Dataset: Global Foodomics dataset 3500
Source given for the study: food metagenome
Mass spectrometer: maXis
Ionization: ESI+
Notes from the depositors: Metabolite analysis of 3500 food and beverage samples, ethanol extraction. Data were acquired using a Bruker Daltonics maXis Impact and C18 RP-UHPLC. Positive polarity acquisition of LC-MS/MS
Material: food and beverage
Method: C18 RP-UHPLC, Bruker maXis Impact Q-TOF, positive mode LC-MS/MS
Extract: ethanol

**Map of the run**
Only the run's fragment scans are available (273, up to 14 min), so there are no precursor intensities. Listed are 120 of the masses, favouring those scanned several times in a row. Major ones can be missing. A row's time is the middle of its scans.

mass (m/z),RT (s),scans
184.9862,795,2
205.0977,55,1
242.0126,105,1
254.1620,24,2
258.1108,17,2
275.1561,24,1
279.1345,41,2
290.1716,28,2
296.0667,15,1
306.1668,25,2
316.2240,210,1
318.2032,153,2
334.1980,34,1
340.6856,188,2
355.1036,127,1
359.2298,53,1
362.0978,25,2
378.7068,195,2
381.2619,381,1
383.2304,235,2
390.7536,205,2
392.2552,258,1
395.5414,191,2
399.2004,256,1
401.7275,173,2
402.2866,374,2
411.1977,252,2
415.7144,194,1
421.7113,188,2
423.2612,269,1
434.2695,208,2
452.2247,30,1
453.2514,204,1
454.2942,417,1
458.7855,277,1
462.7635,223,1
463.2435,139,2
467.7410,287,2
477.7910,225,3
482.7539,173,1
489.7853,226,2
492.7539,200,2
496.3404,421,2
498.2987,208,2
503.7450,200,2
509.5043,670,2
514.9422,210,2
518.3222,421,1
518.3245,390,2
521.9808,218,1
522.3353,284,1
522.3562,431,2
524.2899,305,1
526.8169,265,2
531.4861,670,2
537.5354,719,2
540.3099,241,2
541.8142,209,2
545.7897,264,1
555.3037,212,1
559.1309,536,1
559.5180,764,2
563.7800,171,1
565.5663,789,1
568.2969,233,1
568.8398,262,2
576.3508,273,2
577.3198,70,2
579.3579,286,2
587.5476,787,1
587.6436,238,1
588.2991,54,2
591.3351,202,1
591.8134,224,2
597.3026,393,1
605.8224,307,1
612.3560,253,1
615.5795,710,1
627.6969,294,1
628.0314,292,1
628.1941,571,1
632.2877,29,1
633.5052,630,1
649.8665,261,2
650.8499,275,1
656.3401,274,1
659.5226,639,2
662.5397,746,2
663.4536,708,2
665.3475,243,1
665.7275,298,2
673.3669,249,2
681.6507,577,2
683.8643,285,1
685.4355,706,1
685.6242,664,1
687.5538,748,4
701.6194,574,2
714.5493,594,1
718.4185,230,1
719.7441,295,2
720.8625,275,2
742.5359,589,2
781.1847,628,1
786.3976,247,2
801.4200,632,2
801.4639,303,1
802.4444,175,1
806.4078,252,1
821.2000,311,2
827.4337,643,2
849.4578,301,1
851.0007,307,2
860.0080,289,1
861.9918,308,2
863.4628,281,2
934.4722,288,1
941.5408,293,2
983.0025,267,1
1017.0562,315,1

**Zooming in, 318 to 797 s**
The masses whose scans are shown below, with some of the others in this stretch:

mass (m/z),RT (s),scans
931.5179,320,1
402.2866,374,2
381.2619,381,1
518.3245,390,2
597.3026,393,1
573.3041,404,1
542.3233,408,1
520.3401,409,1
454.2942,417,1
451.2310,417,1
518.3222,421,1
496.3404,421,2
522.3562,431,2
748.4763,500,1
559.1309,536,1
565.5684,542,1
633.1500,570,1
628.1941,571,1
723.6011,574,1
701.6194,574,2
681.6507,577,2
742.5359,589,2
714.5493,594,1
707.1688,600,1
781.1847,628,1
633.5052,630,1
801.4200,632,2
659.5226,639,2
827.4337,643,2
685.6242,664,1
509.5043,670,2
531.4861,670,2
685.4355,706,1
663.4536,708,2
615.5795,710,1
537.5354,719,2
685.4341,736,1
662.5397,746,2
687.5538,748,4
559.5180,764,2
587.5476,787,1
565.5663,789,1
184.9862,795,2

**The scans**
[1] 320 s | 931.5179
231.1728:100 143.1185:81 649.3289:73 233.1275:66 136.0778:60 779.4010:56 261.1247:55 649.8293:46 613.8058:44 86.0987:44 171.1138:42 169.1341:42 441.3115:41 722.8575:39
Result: Best ion formula, uncertain: C47H77O18+. What was isolated is the M+2 isotope of that ion.

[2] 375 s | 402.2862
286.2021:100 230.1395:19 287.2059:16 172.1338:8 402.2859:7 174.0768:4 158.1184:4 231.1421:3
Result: [M+H]+ of C21H39NO6; best candidate, uncertain: butyl 3-[bis(3-butoxy-3-oxopropyl)amino]propanoate, CCCCOC(=O)CCN(CCC(=O)OCCCC)CCC(=O)OCCCC.
Possible structures for C21H39NO6 [M+H]+ (probability): butyl 3-[bis(3-butoxy-3-oxopropyl)amino]propanoate, CCCCOC(=O)CCN(CCC(=O)OCCCC)CCC(=O)OCCCC 54% | CC(C)COC(=O)CCN(CCC(=O)OCC(C)C)CCC(=O)OCC(C)C 9% | something else 37%
Assigned peaks: 172.1338 C9H18NO2+ | 174.0768 C7H12NO4+ | 230.1395 C11H20NO4+ | 286.2021 C15H28NO4+ | 402.2859 C21H40NO6+ precursor

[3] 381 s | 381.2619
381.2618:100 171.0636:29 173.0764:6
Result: Best ion formula, uncertain: C20H38NaO5+.
Assigned peaks: 171.0636 C6H12NaO4+ | 381.2618 C20H38NaO5+ precursor

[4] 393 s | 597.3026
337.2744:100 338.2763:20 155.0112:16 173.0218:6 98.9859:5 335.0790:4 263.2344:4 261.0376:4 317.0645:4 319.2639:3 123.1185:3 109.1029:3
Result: A weak lead: LPI 18:2, C27H49O12P, [M+H]+.
Assigned peaks: 155.0112 C3H8O5P+ | 173.0218 C3H10O6P+ | 337.2744 C21H37O3+

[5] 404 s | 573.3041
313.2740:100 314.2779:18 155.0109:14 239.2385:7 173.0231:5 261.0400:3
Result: Likely the lipid LPI 16:0 (C25H49O12P, [M+H]+).
Assigned peaks: 155.0109 C3H8O5P+ | 173.0231 C3H10O6P+ | 239.2385 C16H31O+ | 313.2740 C19H37O3+

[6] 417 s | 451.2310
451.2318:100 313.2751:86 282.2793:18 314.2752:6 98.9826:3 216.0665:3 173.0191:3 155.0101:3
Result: The ion is C22H36NaO8+. Another ion of the same compound would help confirm this. Some main peaks are unassigned, so the spectrum may be mixed.

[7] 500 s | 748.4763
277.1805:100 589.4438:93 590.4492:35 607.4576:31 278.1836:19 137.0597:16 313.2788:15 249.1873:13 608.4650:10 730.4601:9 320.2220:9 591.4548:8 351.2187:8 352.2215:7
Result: Best ion formula, uncertain: C38H71NO11P+.
Assigned peaks: 137.0597 C8H9O2+ | 249.1873 C16H25O2+ | 277.1805 C17H25O3+ | 313.2788 C22H35N+• | 351.2187 C20H31O5+ | 589.4438 C36H62O4P+ | 607.4576 C36H63O7+

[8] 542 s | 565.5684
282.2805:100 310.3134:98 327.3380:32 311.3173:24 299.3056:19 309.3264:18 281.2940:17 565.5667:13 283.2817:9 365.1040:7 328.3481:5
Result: Tentatively N-[2-(hexadecanoylamino)ethyl]octadecanamide, CCCCCCCCCCCCCCCCCC(=O)NCCNC(=O)CCCCCCCCCCCCCCC or a related isomer (C36H72N2O2, [M+H]+).
Possible structures for C36H72N2O2 [M+H]+ (probability): N-[2-(hexadecanoylamino)ethyl]octadecanamide, CCCCCCCCCCCCCCCCCC(=O)NCCNC(=O)CCCCCCCCCCCCCCC 43% | something else 57%
Assigned peaks: 282.2805 C18H36NO+ | 310.3134 C20H40NO+ | 327.3380 C20H43N2O+ | 565.5667 C36H73N2O2+ precursor

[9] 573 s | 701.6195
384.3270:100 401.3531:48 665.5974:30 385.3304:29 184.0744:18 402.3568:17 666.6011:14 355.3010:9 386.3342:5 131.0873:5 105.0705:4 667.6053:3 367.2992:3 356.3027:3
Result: Best ion formula, uncertain: C44H81N2O4+.
Possible structures for C44H80N2O4 [M+H]+ (probability): CCCCCCC(O)CCCCCCCCCCC(=O)NCc1cccc(CNC(=O)CCCCCCCCCCC(O)CCCCCC)c1 28% | CCCCCCC(O)CCCCCCCCCCC(=O)NCc1ccc(CNC(=O)CCCCCCCCCCC(O)CCCCCC)cc1 17% | CCCCCCCC(O)CCCCCCCCCC(=O)NCc1cccc(CNC(=O)CCCCCCCCCC(O)CCCCCCC)c1 3% | something else 52%
Assigned peaks: 105.0705 C8H9+ | 131.0873 C10H11+ | 355.3010 C25H39O+ | 384.3270 C26H42NO+

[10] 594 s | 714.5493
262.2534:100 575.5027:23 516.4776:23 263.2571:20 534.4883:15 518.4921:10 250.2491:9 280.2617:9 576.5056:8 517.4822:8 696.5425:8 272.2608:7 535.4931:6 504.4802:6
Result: A weak lead: HexCer 34:2;O3, C40H75NO9, [M+H]+.
Assigned peaks: 262.2534 C18H32N+ | 272.2608 C16H34NO2+ | 504.4802 C33H62NO2+ | 696.5425 C40H74NO8+

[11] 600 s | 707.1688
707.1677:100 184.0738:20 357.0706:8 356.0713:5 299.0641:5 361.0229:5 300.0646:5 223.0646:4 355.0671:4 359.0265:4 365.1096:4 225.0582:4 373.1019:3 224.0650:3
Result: Reads as siloxane background ion. A better scan would help confirm this.

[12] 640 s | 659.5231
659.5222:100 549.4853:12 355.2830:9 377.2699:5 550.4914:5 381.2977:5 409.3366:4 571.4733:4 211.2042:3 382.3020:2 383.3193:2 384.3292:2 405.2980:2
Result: The ion is C39H72NaO6+. A better scan would help confirm this.

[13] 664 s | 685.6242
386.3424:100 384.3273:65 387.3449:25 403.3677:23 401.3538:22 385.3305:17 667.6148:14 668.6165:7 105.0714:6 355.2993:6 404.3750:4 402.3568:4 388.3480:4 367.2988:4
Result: Best ion formula, uncertain: C44H81N2O3+.
Possible structures for C44H80N2O3 [M+H]+ (probability): CCCCCCCCCCCCCCCCCC(=O)NCc1cccc(CNC(=O)CCCCCCCCCCC(O)CCCCCC)c1 26% | something else 74%
Assigned peaks: 105.0714 C8H9+ | 355.2993 C20H39N2O3+ | 384.3273 C26H42NO+ | 386.3424 C26H44NO+ | 401.3538 C26H45N2O+ | 667.6148 C44H79N2O2+

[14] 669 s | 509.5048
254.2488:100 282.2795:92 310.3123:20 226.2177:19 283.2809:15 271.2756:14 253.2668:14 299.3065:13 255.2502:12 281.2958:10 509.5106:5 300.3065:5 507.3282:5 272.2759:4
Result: Tentatively N-[2-(tetradecanoylamino)ethyl]hexadecanamide, CCCCCCCCCCCCCCCC(=O)NCCNC(=O)CCCCCCCCCCCCC or a related isomer (C32H64N2O2, [M+H]+).
Assigned peaks: 226.2177 C14H28NO+ | 253.2668 C16H33N2+ | 254.2488 C16H32NO+ | 271.2756 C16H35N2O+ | 281.2958 C18H37N2+ | 282.2795 C18H36NO+ | 299.3065 C18H39N2O+ | 310.3123 C20H40NO+ | 509.5106 C32H65N2O2+ precursor

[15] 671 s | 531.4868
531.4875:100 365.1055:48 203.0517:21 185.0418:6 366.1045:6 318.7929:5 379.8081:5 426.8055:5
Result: Elutes with scan 14, and the two masses fit one molecule, C32H64N2O2, as [M+H]+ there and [M+Na]+ here. The ion is then C32H64N2NaO2+.

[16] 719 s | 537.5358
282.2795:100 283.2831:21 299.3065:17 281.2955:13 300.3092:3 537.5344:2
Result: Tentatively N-[2-(hexadecanoylamino)ethyl]hexadecanamide, CCCCCCCCCCCCCCCC(=O)NCCNC(=O)CCCCCCCCCCCCCCC or a related isomer (C34H68N2O2, [M+H]+).
Assigned peaks: 281.2955 C18H37N2+ | 282.2795 C18H36NO+ | 299.3065 C18H39N2O+ | 537.5344 C34H69N2O2+ precursor

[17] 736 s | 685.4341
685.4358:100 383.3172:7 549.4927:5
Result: Reads as siloxane background ion. A better scan would help confirm this.

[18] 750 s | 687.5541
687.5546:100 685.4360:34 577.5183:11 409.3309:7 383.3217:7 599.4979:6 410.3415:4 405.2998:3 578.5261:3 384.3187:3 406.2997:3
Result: The ion is C41H76NaO6+. A better scan would help confirm this.

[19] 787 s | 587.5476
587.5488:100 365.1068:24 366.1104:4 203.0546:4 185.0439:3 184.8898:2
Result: The ion is C36H72N2NaO2+. Another ion of the same compound would help confirm this.

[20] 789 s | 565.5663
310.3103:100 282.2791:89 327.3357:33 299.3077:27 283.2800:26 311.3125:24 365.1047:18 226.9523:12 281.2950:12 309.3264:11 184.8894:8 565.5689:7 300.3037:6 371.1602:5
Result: The ion is C36H73N2O2+. A better scan would help confirm this.

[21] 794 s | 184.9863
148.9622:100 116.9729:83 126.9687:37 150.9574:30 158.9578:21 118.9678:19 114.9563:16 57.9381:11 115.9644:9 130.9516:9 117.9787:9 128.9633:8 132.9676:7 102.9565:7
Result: Reads as inorganic or metal-containing ion.

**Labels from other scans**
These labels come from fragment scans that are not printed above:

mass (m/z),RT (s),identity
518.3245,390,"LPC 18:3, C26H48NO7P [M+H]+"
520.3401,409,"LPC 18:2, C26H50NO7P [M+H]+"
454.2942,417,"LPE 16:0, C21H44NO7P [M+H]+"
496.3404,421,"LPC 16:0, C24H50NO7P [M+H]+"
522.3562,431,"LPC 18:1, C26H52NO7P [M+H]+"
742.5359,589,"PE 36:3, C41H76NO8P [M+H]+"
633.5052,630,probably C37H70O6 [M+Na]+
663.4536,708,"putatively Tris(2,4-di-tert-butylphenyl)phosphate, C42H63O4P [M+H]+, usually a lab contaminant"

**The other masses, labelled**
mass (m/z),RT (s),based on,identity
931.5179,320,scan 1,perhaps an isotope peak of C47H77O18+
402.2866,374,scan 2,"tentatively butyl 3-[bis(3-butoxy-3-oxopropyl)amino]propanoate, C21H39NO6 [M+H]+, usually a lab contaminant"
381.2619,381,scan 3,tentatively C20H38NaO5+
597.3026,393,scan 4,"tentatively LPI 18:2, C27H49O12P [M+H]+"
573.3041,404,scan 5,"likely LPI 16:0, C25H49O12P [M+H]+"
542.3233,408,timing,probably [M+Na]+ of the molecule that gives 520.3401 (LPC 18:2)
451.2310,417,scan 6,probably C22H36NaO8+ (the spectrum may be mixed)
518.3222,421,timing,probably [M+Na]+ of the molecule that gives 496.3404 (LPC 16:0)
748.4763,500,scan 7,tentatively C38H71NO11P+
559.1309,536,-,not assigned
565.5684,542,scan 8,"tentatively N-[2-(hexadecanoylamino)ethyl]octadecanamide or an isomer, C36H72N2O2 [M+H]+, usually a lab contaminant"
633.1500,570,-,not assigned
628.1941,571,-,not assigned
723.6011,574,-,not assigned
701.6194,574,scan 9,tentatively C44H81N2O4+
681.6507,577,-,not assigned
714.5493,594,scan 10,"tentatively HexCer 34:2;O3, C40H75NO9 [M+H]+"
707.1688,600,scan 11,probably a siloxane background ion
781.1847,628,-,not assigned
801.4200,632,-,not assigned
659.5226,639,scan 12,probably C39H72NaO6+
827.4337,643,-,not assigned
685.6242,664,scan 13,tentatively C44H81N2O3+
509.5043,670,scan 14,"tentatively N-[2-(tetradecanoylamino)ethyl]hexadecanamide or an isomer, C32H64N2O2 [M+H]+, usually a lab contaminant"
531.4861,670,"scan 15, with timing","probably [M+Na]+ of the molecule that gives 509.5043 (C32H64N2O2), usually a lab contaminant"
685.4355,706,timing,"probably [M+Na]+ of the molecule that gives 663.4536 (putatively Tris(2,4-di-tert-butylphenyl)phosphate), usually a lab contaminant"
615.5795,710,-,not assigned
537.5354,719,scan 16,"tentatively N-[2-(hexadecanoylamino)ethyl]hexadecanamide or an isomer, C34H68N2O2 [M+H]+, usually a lab contaminant"
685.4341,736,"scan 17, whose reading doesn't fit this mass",not assigned
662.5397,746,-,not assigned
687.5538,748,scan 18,probably C41H76NaO6+
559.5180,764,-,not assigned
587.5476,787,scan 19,probably C36H72N2NaO2+
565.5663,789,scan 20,probably C36H73N2O2+
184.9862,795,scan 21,probably an inorganic or metal-containing ion

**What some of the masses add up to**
- At 409 s, 2 masses probably come from one molecule, LPC 18:2 (C26H50NO7P): 520.3401 [M+H]+ and 542.3233 [M+Na]+.
- At 421 s, 2 masses probably come from one molecule, LPC 16:0 (C24H50NO7P): 496.3404 [M+H]+ and 518.3222 [M+Na]+.
- At 670 s, 2 masses probably come from one molecule, tentatively N-[2-(tetradecanoylamino)ethyl]hexadecanamide or an isomer (C32H64N2O2), usually a lab contaminant: 509.5043 [M+H]+ and 531.4861 [M+Na]+.
- At 708 s, 2 masses probably come from one molecule, putatively Tris(2,4-di-tert-butylphenyl)phosphate (C42H63O4P), usually a lab contaminant: 663.4536 [M+H]+ and 685.4355 [M+Na]+.